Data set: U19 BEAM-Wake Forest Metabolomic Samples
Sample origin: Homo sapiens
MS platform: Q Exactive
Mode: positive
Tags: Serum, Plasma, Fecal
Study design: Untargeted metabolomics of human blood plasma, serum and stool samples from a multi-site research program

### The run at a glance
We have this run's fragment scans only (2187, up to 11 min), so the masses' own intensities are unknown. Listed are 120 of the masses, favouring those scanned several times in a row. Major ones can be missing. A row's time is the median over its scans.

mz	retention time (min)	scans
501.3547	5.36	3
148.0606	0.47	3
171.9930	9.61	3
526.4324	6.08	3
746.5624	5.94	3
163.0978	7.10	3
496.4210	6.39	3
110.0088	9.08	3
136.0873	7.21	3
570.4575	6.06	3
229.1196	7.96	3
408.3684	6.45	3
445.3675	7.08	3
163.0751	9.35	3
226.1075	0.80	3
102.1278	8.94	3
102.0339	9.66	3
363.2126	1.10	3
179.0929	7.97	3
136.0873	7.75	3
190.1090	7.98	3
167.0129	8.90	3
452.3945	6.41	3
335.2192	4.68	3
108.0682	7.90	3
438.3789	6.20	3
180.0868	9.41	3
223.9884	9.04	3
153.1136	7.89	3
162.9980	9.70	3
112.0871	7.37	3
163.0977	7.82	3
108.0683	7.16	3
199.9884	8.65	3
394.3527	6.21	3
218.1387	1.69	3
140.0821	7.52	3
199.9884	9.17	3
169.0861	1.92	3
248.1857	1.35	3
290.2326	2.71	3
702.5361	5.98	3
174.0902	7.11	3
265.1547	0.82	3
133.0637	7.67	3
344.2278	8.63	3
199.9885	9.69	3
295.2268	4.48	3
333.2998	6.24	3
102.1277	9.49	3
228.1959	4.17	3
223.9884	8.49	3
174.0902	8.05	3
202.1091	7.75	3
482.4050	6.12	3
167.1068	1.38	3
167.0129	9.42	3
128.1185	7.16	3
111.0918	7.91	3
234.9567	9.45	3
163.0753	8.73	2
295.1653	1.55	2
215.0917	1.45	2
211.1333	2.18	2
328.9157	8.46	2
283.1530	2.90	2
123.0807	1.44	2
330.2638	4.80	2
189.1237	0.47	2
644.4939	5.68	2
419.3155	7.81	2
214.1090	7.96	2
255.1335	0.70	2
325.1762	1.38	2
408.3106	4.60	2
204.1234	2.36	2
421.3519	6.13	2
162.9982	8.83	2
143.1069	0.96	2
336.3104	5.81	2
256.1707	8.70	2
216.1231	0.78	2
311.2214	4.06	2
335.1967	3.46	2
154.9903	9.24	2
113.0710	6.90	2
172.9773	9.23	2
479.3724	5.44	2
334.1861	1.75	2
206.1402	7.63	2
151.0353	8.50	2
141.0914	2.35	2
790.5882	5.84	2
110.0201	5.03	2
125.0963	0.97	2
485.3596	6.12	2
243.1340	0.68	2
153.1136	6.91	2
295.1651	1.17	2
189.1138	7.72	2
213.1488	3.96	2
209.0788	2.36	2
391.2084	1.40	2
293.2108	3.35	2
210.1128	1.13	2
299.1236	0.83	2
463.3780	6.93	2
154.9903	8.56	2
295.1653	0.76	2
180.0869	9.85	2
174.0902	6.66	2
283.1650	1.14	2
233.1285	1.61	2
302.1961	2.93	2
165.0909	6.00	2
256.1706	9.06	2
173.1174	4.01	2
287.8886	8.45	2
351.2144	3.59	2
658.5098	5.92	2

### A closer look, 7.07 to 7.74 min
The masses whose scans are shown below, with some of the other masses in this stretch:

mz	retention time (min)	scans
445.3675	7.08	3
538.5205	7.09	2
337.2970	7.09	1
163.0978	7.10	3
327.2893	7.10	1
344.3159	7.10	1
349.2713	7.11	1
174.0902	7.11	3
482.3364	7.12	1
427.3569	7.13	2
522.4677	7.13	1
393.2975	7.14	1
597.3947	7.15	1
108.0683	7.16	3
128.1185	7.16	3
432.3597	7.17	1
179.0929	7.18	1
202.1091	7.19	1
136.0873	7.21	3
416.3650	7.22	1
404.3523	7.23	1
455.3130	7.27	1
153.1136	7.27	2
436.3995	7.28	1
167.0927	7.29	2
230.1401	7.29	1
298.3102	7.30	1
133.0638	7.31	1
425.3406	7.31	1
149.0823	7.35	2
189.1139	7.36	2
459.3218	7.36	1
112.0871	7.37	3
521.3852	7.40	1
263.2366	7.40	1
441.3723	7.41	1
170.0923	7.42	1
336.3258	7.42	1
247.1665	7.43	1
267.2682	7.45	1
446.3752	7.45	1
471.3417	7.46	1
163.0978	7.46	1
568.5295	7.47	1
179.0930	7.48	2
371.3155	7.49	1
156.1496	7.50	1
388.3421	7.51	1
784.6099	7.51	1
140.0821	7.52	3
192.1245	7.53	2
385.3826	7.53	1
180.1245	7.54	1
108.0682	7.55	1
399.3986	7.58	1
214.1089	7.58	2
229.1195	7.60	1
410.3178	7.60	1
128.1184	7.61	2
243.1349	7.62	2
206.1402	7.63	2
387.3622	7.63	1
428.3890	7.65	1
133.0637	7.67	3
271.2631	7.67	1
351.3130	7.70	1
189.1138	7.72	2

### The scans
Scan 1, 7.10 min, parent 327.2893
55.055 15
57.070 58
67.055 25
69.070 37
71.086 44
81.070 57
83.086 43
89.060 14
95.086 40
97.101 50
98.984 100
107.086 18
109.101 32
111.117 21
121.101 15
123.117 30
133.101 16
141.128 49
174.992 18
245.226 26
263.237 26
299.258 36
C20H39O3+; most likely C20H38O3 as [M+H]+. No structure assigned.
Assigned peaks:
55.055: C4H7+
57.070: C4H9+
67.055: C5H7+
69.070: C5H9+
71.086: C5H11+
81.070: C6H9+
83.086: C6H11+
95.086: C7H11+
97.101: C7H13+
107.086: C8H11+
109.101: C8H13+
111.117: C8H15+
121.101: C9H13+
123.117: C9H15+
133.101: C10H13+
141.128: C9H17O+
245.226: C18H29+
263.237: C18H31O+
299.258: C18H35O3+ (C2H4 lost)

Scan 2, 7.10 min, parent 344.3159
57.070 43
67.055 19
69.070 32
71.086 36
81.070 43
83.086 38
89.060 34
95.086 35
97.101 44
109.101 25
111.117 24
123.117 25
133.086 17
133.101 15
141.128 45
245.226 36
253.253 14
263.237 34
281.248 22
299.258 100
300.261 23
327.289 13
Comes out with scan 1, and the two masses fit one molecule, C20H38O3, as [M+H]+ there and [M+NH4]+ here. That would make the ion C20H42NO3+.
Assigned peaks:
57.070: C4H9+
67.055: C5H7+
69.070: C5H9+
71.086: C5H11+
81.070: C6H9+
83.086: C6H11+
95.086: C7H11+
97.101: C7H13+
109.101: C8H13+
111.117: C8H15+
123.117: C9H15+
133.101: C10H13+
141.128: C9H17O+
245.226: C18H29+
253.253: C17H33O+ (C3H9NO2 lost)
263.237: C18H31O+
281.248: C18H33O2+
299.258: C18H35O3+ (C2H7N lost)
327.289: C20H39O3+ (NH3 lost)

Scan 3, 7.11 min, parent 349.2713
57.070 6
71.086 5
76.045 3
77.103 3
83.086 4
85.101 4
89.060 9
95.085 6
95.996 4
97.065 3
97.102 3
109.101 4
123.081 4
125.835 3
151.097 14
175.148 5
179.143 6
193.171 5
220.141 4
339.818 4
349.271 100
Comes out with scan 1, and the two masses fit one molecule, C20H38O3, as [M+H]+ there and [M+Na]+ here. So this ion is probably C20H38NaO3+.
Assigned peaks:
57.070: C4H9+
71.086: C5H11+
83.086: C6H11+
85.101: C6H13+
95.085: C7H11+
97.065: C6H9O+
97.102: C7H13+
109.101: C8H13+
123.081: C8H11O+
175.148: C13H19+
179.143: C12H19O+
349.271: C20H38NaO3+ precursor

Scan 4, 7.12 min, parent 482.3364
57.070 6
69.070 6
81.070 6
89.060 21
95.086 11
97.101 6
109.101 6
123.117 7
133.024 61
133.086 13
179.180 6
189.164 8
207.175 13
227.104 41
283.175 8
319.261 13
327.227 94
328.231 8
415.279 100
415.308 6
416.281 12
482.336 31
By mass alone: 133.086 C6H13O3+, 123.117 C9H15+, 109.101 C8H13+, 97.101 C7H13+, 95.086 C7H11+, 89.060 C4H9O2+, 81.070 C6H9+, 69.070 C5H9+, 57.070 C4H9+. Commonly read as 89.060 (polyethylene glycol unit), though other structures fit.

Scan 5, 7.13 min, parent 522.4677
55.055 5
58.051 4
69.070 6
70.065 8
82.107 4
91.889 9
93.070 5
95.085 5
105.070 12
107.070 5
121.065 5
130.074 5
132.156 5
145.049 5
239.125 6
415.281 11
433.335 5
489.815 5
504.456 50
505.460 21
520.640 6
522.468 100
By mass alone: 121.065 C8H9O+, 107.070 C4H11O3+, 105.070 C8H9+, 95.085 C7H11+, 93.070 C7H9+, 70.065 C4H8N+, 69.070 C5H9+, 55.055 C4H7+. Commonly read as 70.065 (proline immonium), though other structures fit.

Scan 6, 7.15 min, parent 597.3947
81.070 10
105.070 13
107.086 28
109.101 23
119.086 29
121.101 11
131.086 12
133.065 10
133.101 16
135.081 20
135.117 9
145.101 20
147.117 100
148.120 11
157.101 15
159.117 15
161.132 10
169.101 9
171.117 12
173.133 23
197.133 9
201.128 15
The ion is C40H53O4+. Likely class: Prenol lipids.
Assigned peaks:
81.070: C6H9+
105.070: C8H9+
107.086: C8H11+
109.101: C8H13+
119.086: C9H11+
121.101: C9H13+
131.086: C10H11+
133.065: C9H9O+
133.101: C10H13+
135.081: C9H11O+
135.117: C10H15+
145.101: C11H13+
147.117: C11H15+
157.101: C12H13+
159.117: C12H15+
161.132: C12H17+
169.101: C13H13+
171.117: C13H15+
173.133: C13H17+
197.133: C15H17+
201.128: C14H17O+

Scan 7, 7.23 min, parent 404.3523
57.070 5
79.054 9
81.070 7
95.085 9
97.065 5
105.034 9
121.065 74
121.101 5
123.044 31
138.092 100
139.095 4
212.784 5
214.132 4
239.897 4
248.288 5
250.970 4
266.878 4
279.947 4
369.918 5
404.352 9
C26H46NO2+; most likely C26H45NO2 as [M+H]+. No structure assigned. Likely class: Phenols.
Structure candidates for C26H45NO2 [M+H]+, most likely first:
C18 0 N-Acyl Tyramine, CCCCCCCCCCCCCCCCCC(=O)NCCc1ccc(O)cc1 (in silico): 0.06
CCCCCCCCCCCCCCCCCC(=O)NCCc1cccc(O)c1 (in silico): 0.05
other: 0.89
Assigned peaks:
57.070: C4H9+
79.054: C6H7+
81.070: C6H9+
95.085: C7H11+
97.065: C6H9O+
105.034: C7H5O+
121.065: C8H9O+
121.101: C9H13+
123.044: C7H7O2+
138.092: C8H12NO+
404.352: C26H46NO2+ precursor

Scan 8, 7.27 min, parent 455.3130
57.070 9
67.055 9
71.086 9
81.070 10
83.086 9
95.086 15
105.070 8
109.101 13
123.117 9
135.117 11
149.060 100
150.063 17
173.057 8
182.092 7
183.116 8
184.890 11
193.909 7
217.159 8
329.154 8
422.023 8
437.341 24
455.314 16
C27H44NaO4+; most likely C27H44O4 as [M+Na]+. No structure assigned. Another ion of the same compound would help confirm this.
Assigned peaks:
57.070: C4H9+
67.055: C5H7+
71.086: C5H11+
81.070: C6H9+
83.086: C6H11+
95.086: C7H11+
105.070: C8H9+
109.101: C8H13+
123.117: C9H15+
135.117: C10H15+
149.060: C9H9O2+
173.057: C9H10NaO2+
217.159: C15H21O+
455.314: C27H44NaO4+ precursor

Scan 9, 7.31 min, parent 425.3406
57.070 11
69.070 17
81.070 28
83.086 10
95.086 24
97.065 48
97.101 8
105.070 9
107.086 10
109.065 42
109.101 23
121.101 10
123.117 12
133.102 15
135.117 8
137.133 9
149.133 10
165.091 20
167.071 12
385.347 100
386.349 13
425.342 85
The ion is C29H45O2+. Likely class: Steroids and steroid derivatives.
Assigned peaks:
57.070: C4H9+
69.070: C5H9+
81.070: C6H9+
83.086: C6H11+
95.086: C7H11+
97.065: C6H9O+
97.101: C7H13+
105.070: C8H9+
107.086: C8H11+
109.065: C7H9O+
109.101: C8H13+
121.101: C9H13+
123.117: C9H15+
133.102: C10H13+
135.117: C10H15+
137.133: C10H17+
149.133: C11H17+
165.091: C10H13O2+
425.342: C29H45O2+ precursor

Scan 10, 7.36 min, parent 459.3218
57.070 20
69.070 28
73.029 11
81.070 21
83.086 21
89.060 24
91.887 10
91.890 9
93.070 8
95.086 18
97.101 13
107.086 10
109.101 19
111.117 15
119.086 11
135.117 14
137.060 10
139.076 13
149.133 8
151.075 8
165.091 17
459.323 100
By mass alone: 165.091 C10H13O2+, 149.133 C11H17+, 139.076 C8H11O2+, 137.060 C8H9O2+, 135.117 C10H15+, 119.086 C9H11+, 111.117 C8H15+, 109.101 C8H13+, 107.086 C8H11+, 97.101 C7H13+, 95.086 C7H11+, 93.070 C7H9+, 89.060 C4H9O2+, 83.086 C6H11+, 81.070 C6H9+, 73.029 C3H5O2+, 69.070 C5H9+, 57.070 C4H9+. Commonly read as 89.060 (polyethylene glycol unit), though other structures fit.

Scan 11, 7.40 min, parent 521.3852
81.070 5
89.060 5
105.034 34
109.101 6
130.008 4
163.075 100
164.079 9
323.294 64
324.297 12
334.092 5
Candidate ion formulas, none certain: C31H53O6+ 0.19; C32H49N4O2+ 0.11. By mass alone: 109.101 C8H13+, 89.060 C4H9O2+, 81.070 C6H9+.

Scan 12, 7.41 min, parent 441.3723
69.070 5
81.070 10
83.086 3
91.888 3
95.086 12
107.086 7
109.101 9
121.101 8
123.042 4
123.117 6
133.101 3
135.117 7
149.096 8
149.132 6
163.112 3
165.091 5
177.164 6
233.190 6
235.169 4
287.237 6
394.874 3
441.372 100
Level 3: C30H48O2 | [M+H]+ | 11-oxo-alpha-amyrin or isomer | CC1CCC2(C)CCC3(C)C(=CC(=O)C4C5(C)CCC(O)C(C)(C)C5CCC43C)C2C1C. Class: Prenol lipids.
Assigned peaks:
69.070: C5H9+
81.070: C6H9+
83.086: C6H11+
95.086: C7H11+
107.086: C8H11+
109.101: C8H13+
121.101: C9H13+
123.117: C9H15+
133.101: C10H13+
135.117: C10H15+
149.096: C10H13O+
149.132: C11H17+
163.112: C11H15O+
177.164: C13H21+
233.190: C16H25O+
235.169: C15H23O2+
287.237: C20H31O+
441.372: C30H49O2+ precursor

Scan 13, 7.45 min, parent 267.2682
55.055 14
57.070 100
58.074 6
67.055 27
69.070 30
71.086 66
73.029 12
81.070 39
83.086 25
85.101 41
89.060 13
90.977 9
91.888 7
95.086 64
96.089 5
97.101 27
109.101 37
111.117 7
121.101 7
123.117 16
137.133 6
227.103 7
The ion is C18H35O+. Likely class: Fatty Acyls.
Assigned peaks:
55.055: C4H7+
57.070: C4H9+
67.055: C5H7+
69.070: C5H9+
71.086: C5H11+
81.070: C6H9+
83.086: C6H11+
85.101: C6H13+
95.086: C7H11+
97.101: C7H13+
109.101: C8H13+
111.117: C8H15+
121.101: C9H13+
123.117: C9H15+
137.133: C10H17+

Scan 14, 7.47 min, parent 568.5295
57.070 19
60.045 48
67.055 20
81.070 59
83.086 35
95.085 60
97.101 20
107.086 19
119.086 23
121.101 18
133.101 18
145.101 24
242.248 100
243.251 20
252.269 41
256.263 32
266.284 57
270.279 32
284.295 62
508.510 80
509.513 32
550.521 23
C35H70NO4+; most likely C35H69NO4 as [M+H]+. No structure assigned.
Assigned peaks:
57.070: C4H9+
60.045: C2H6NO+
67.055: C5H7+
81.070: C6H9+
83.086: C6H11+
95.085: C7H11+
97.101: C7H13+
107.086: C8H11+
119.086: C9H11+
121.101: C9H13+
133.101: C10H13+
145.101: C11H13+
242.248: C15H32NO+
252.269: C17H34N+
256.263: C16H34NO+
266.284: C18H36N+
270.279: C17H36NO+
284.295: C18H38NO+
508.510: C33H66NO2+ (C2H4O2 lost)
550.521: C35H68NO3+ (H2O lost)

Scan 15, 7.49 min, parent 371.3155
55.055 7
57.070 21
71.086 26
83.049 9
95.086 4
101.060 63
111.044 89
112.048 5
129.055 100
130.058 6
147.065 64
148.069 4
Di(2-ethylhexyl) adipate, C22H42O4, [M+H]+, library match (level 2). SMILES CCCCC(CC)COC(=O)CCCCC(=O)OCC(CC)CCCC. (Lipids and lipid-like molecules / Fatty Acyls).
Assigned peaks:
55.055: C4H7+
57.070: C4H9+ (piece *CCCC)
71.086: C5H11+
83.049: C5H7O+
101.060: C5H9O2+
111.044: C6H7O2+
129.055: C6H9O3+
147.065: C6H11O4+

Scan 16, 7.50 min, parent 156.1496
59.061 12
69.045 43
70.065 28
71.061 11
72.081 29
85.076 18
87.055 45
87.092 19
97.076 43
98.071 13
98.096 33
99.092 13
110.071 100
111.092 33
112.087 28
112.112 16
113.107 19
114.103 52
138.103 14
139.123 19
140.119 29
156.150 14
C8H18N3+; most likely C8H17N3 as [M+H]+. No structure assigned.
Assigned peaks:
59.061: C2H7N2+ (C6H11N lost)
69.045: C3H5N2+ (C5H13N lost)
70.065: C4H8N+ (C4H10N2 lost)
71.061: C3H7N2+ (C5H11N lost)
72.081: C4H10N+ (C4H8N2 lost)
85.076: C4H9N2+ (C4H9N lost)
87.092: C4H11N2+ (C4H7N lost)
97.076: C5H9N2+ (C3H9N lost)
98.071: C4H8N3+ (C4H10 lost)
98.096: C6H12N+ (C2H6N2 lost)
99.092: C5H11N2+ (C3H7N lost)
111.092: C6H11N2+ (C2H7N lost)
112.087: C5H10N3+ (C3H8 lost)
112.112: C7H14N+ (CH4N2 lost)
113.107: C6H13N2+ (C2H5N lost)
114.103: C5H12N3+ (C3H6 lost)
139.123: C8H15N2+ (NH3 lost)
140.119: C7H14N3+ (CH4 lost)
156.150: C8H18N3+ precursor

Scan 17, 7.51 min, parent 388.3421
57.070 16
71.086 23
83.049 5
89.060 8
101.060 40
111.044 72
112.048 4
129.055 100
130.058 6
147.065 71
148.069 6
Comes out with scan 15, and together they fit one molecule, C22H42O4, as [M+H]+ there and [M+NH4]+ here. [M+NH4]+ of C22H42O4: Di(2-ethylhexyl) adipate, CCCCC(CC)COC(=O)CCCCC(=O)OCC(CC)CCCC.
Structure candidates for C22H42O4 [M+NH4]+, most likely first:
Di(2-ethylhexyl) adipate, CCCCC(CC)COC(=O)CCCCC(=O)OCC(CC)CCCC: 0.92
other: 0.08
Assigned peaks:
57.070: C4H9+ (piece *CCCC)
71.086: C5H11+
83.049: C5H7O+
101.060: C5H9O2+
111.044: C6H7O2+
129.055: C6H9O3+
147.065: C6H11O4+

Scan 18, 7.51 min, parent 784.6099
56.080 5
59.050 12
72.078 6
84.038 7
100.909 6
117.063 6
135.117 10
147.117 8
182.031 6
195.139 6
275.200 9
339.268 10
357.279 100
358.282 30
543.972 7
C48H82NO7+; most likely C48H78O7 as [M+NH4]+. No structure assigned. Likely class: Steroids and steroid derivatives.
Structure candidates for C48H78O7 [M+NH4]+, most likely first:
CC(CCC(=O)OC1CCC2(C)C(C1)CC(O)C1C2CCC2(C)C(C(C)CCC(=O)O)CCC12)C1CCC2C3C(O)CC4CC(O)CCC4(C)C3CCC12C: 0.18
CC(CCC(=O)OC(=O)CCC(C)C1CCC2C3C(O)CC4CC(O)CCC4(C)C3CCC12C)C1CCC2C3C(O)CC4CC(O)CCC4(C)C3CCC12C: 0.16
CC(CCC(=O)O)C1CCC2C3C(O)CC4CC(OC(=O)CCC(C)C5CCC6C7CCC8CC(O)CCC8(C)C7CC(O)C56C)CCC4(C)C3CCC12C: 0.16
CC(CCC(=O)OC1CCC2(C)C(CCC3C2CC(O)C2(C)C(C(C)CCC(=O)O)CCC32)C1)C1CCC2C3C(O)CC4CC(O)CCC4(C)C3CCC12C: 0.05
CC(CCC(=O)OC1CC2CC(O)CCC2(C)C2CCC3(C)C(C(C)CCC(=O)O)CCC3C12)C1CCC2C3C(O)CC4CC(O)CCC4(C)C3CCC12C: 0.04
other: 0.41
Assigned peaks:
59.050: C3H7O+
135.117: C10H15+
147.117: C11H15+
182.031: C4H8NO7+
195.139: C12H19O2+
275.200: C18H27O2+
339.268: C24H35O+
357.279: C24H37O2+

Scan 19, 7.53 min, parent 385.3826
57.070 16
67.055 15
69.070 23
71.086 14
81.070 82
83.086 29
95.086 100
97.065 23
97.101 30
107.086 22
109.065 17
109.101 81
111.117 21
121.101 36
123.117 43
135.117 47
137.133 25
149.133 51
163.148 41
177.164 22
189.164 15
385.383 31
Ion formula probably C28H49+.
Structure candidates, most likely first:
Campestanol, CC(C)C(C)CCC(C)C1CCC2C3CCC4CC(O)CCC4(C)C3CCC12C as [M+H-H2O]+: 0.27
CC(CCCC(C)(C)C)C1CCC2C3CCC4CC(O)CCC4(C)C3CCC12C as [M+H-H2O]+: 0.07
CC(C)CCCC(C)C1CCC2C3CCC4(C)C=CCCC4(C)C3CCC12C as [M+H]+: 0.03
other: 0.63
Assigned peaks:
57.070: C4H9+
67.055: C5H7+
69.070: C5H9+
71.086: C5H11+
81.070: C6H9+
83.086: C6H11+
95.086: C7H11+
97.101: C7H13+
107.086: C8H11+
109.101: C8H13+
111.117: C8H15+
121.101: C9H13+
123.117: C9H15+
135.117: C10H15+
137.133: C10H17+
149.133: C11H17+
163.148: C12H19+
177.164: C13H21+
189.164: C14H21+
385.383: C28H49+ precursor

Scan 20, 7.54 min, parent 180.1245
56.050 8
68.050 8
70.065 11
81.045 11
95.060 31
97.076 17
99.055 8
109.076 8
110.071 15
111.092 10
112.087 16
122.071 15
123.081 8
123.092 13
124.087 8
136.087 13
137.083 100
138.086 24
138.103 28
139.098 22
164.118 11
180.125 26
Ion formula probably C8H14N5+.
Assigned peaks:
56.050: C3H6N+
68.050: C4H6N+
70.065: C4H8N+
81.045: C4H5N2+ (C4H9N3 lost)
95.060: C5H7N2+ (C3H7N3 lost)
97.076: C5H9N2+ (C3H5N3 lost)
109.076: C6H9N2+ (C2H5N3 lost)
110.071: C5H8N3+ (C3H6N2 lost)
111.092: C6H11N2+ (C2H3N3 lost)
112.087: C5H10N3+ (C3H4N2 lost)
122.071: C6H8N3+ (C2H6N2 lost)
123.092: C7H11N2+ (CH3N3 lost)
124.087: C6H10N3+ (C2H4N2 lost)
136.087: C7H10N3+ (CH4N2 lost)
137.083: C6H9N4+ (C2H5N lost)
138.103: C7H12N3+ (CH2N2 lost)
139.098: C6H11N4+ (C2H3N lost)
180.125: C8H14N5+ precursor

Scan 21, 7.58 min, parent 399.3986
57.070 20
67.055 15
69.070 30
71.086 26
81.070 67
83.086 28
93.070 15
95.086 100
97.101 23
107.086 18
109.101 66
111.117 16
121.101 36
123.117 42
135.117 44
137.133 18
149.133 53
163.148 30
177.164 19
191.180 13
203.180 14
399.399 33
The ion is C29H51+. Likely class: Steroids and steroid derivatives.
Assigned peaks:
57.070: C4H9+
67.055: C5H7+
69.070: C5H9+
71.086: C5H11+
81.070: C6H9+
83.086: C6H11+
93.070: C7H9+
95.086: C7H11+
97.101: C7H13+
107.086: C8H11+
109.101: C8H13+
111.117: C8H15+
121.101: C9H13+
123.117: C9H15+
135.117: C10H15+
137.133: C10H17+
149.133: C11H17+
163.148: C12H19+
177.164: C13H21+
191.180: C14H23+
203.180: C15H23+
399.399: C29H51+ precursor

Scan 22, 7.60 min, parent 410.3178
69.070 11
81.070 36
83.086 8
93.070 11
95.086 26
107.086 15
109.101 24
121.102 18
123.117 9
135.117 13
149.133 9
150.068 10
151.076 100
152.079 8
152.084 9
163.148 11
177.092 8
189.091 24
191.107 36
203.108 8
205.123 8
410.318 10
Level 4: C28H42O2+.
Assigned peaks:
69.070: C5H9+
81.070: C6H9+
83.086: C6H11+
93.070: C7H9+
95.086: C7H11+
107.086: C8H11+
109.101: C8H13+
121.102: C9H13+
123.117: C9H15+
135.117: C10H15+
149.133: C11H17+
150.068: C9H10O2+•
151.076: C9H11O2+
163.148: C12H19+
177.092: C11H13O2+
189.091: C12H13O2+
191.107: C12H15O2+
203.108: C13H15O2+
205.123: C13H17O2+
410.318: C28H42O2+ precursor

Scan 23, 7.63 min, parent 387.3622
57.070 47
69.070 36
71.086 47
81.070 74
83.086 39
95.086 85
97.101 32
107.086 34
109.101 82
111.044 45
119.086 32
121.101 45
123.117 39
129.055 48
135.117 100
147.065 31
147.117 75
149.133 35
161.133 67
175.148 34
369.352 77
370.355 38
The ion is C27H47O+. Likely class: Steroids and steroid derivatives.
Assigned peaks:
57.070: C4H9+
69.070: C5H9+
71.086: C5H11+
81.070: C6H9+
83.086: C6H11+
95.086: C7H11+
97.101: C7H13+
107.086: C8H11+
109.101: C8H13+
119.086: C9H11+
121.101: C9H13+
123.117: C9H15+
135.117: C10H15+
147.117: C11H15+
149.133: C11H17+
161.133: C12H17+
175.148: C13H19+
369.352: C27H45+ (H2O lost)

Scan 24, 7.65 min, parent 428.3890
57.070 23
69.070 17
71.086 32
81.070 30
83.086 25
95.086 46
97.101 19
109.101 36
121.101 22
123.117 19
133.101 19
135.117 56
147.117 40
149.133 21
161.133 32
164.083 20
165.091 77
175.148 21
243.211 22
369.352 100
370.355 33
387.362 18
Ion formula probably C29H50NO+.
Assigned peaks:
57.070: C4H9+
69.070: C5H9+
71.086: C5H11+
81.070: C6H9+
83.086: C6H11+
95.086: C7H11+
97.101: C7H13+
109.101: C8H13+
121.101: C9H13+
123.117: C9H15+
133.101: C10H13+
135.117: C10H15+
147.117: C11H15+
149.133: C11H17+
161.133: C12H17+
175.148: C13H19+
243.211: C18H27+
369.352: C27H45+ (C2H5NO lost)
387.362: C27H47O+ (C2H3N lost)

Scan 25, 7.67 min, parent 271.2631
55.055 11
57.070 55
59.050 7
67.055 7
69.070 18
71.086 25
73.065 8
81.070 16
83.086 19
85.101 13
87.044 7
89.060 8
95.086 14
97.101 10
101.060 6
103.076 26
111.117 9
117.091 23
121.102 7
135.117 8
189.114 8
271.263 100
C17H35O2+; most likely C17H34O2 as [M+H]+. No structure assigned. Likely class: Fatty Acyls.
Structure candidates for C17H34O2 [M+H]+, most likely first:
Methyl hexadecanoate, CCCCCCCCCCCCCCCC(=O)OC: 0.37
other: 0.63
Assigned peaks:
55.055: C4H7+
57.070: C4H9+
59.050: C3H7O+
67.055: C5H7+
69.070: C5H9+
71.086: C5H11+
73.065: C4H9O+
81.070: C6H9+
83.086: C6H11+
85.101: C6H13+
87.044: C4H7O2+
95.086: C7H11+
97.101: C7H13+
101.060: C5H9O2+
103.076: C5H11O2+
111.117: C8H15+
117.091: C6H13O2+
121.102: C9H13+
135.117: C10H15+
271.263: C17H35O2+ precursor

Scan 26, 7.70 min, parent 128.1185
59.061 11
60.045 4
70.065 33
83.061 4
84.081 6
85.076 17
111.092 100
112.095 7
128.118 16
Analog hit: 1-Methylhistamine | Cn1cnc(CCN)c1 | [M+H]+ | delta +2.0157 | +H2. Likely C6H13N3, observed as [M+H]+. The link is tentative.
Assigned peaks:
70.065: C4H8N+ (C2H6N2 lost)
83.061: C4H7N2+ (C2H7N lost)
84.081: C5H10N+ (CH4N2 lost)
111.092: C6H11N2+ (NH3 lost)
128.118: C6H14N3+ precursor

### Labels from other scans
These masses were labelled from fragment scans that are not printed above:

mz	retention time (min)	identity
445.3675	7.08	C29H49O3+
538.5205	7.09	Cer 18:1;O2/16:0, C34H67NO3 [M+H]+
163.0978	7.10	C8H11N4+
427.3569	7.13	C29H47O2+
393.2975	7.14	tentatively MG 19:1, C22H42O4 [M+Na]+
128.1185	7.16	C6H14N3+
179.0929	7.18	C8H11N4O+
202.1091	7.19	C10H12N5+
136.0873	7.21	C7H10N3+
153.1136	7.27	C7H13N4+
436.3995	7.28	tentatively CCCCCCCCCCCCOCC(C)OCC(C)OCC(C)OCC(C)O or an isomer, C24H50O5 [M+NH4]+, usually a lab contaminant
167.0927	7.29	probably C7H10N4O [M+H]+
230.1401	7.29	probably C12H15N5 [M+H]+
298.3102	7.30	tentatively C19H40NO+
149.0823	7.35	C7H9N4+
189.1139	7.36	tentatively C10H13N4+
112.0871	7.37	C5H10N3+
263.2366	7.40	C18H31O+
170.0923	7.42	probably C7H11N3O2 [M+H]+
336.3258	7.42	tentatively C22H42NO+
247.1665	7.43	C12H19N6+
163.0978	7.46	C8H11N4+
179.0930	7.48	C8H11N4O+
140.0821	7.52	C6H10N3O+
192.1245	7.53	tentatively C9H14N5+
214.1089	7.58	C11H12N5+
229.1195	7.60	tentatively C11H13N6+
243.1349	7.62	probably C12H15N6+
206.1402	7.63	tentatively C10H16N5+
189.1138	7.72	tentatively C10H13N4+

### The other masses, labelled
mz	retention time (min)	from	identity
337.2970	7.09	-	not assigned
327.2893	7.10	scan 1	probably C20H38O3 [M+H]+
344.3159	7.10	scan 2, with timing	probably [M+NH4]+ of the molecule that gives 327.2893 (C20H38O3)
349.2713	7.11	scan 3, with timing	probably [M+Na]+ of the molecule that gives 327.2893 (C20H38O3)
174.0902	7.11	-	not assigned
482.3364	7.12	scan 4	not assigned
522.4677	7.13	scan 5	not assigned
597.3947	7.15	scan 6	C40H53O4+
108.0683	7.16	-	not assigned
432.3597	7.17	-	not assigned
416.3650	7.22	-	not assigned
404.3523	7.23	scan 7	probably C26H45NO2 [M+H]+
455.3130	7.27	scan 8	probably C27H44O4 [M+Na]+
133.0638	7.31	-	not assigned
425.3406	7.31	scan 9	C29H45O2+
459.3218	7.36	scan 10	not assigned
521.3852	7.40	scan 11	not assigned
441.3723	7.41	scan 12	tentatively 11-oxo-alpha-amyrin or an isomer, C30H48O2 [M+H]+
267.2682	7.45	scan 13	C18H35O+
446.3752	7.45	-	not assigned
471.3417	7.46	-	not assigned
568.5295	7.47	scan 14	probably C35H69NO4 [M+H]+
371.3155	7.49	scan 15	putatively Di(2-ethylhexyl) adipate, C22H42O4 [M+H]+, usually a lab contaminant
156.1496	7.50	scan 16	probably C8H17N3 [M+H]+
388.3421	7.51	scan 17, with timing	probably [M+NH4]+ of the molecule that gives 371.3155 (putatively Di(2-ethylhexyl) adipate), usually a lab contaminant
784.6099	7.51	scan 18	probably C48H78O7 [M+NH4]+
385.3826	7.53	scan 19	tentatively C28H49+
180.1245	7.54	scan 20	tentatively C8H14N5+
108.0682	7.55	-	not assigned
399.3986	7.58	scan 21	C29H51+
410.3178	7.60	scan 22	C28H42O2+
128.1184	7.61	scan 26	probably C6H13N3 [M+H]+
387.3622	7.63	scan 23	C27H47O+
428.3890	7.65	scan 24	tentatively C29H50NO+
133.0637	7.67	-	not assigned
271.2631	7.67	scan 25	probably C17H34O2 [M+H]+
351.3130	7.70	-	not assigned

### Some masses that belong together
- At 7.10 min, 3 masses probably come from one molecule, C20H38O3: 327.2893 [M+H]+, 349.2713 [M+Na]+ and 344.3159 [M+NH4]+.
- At 7.49 min, 2 masses probably come from one molecule, putatively Di(2-ethylhexyl) adipate (C22H42O4), usually a lab contaminant: 371.3155 [M+H]+ and 388.3421 [M+NH4]+.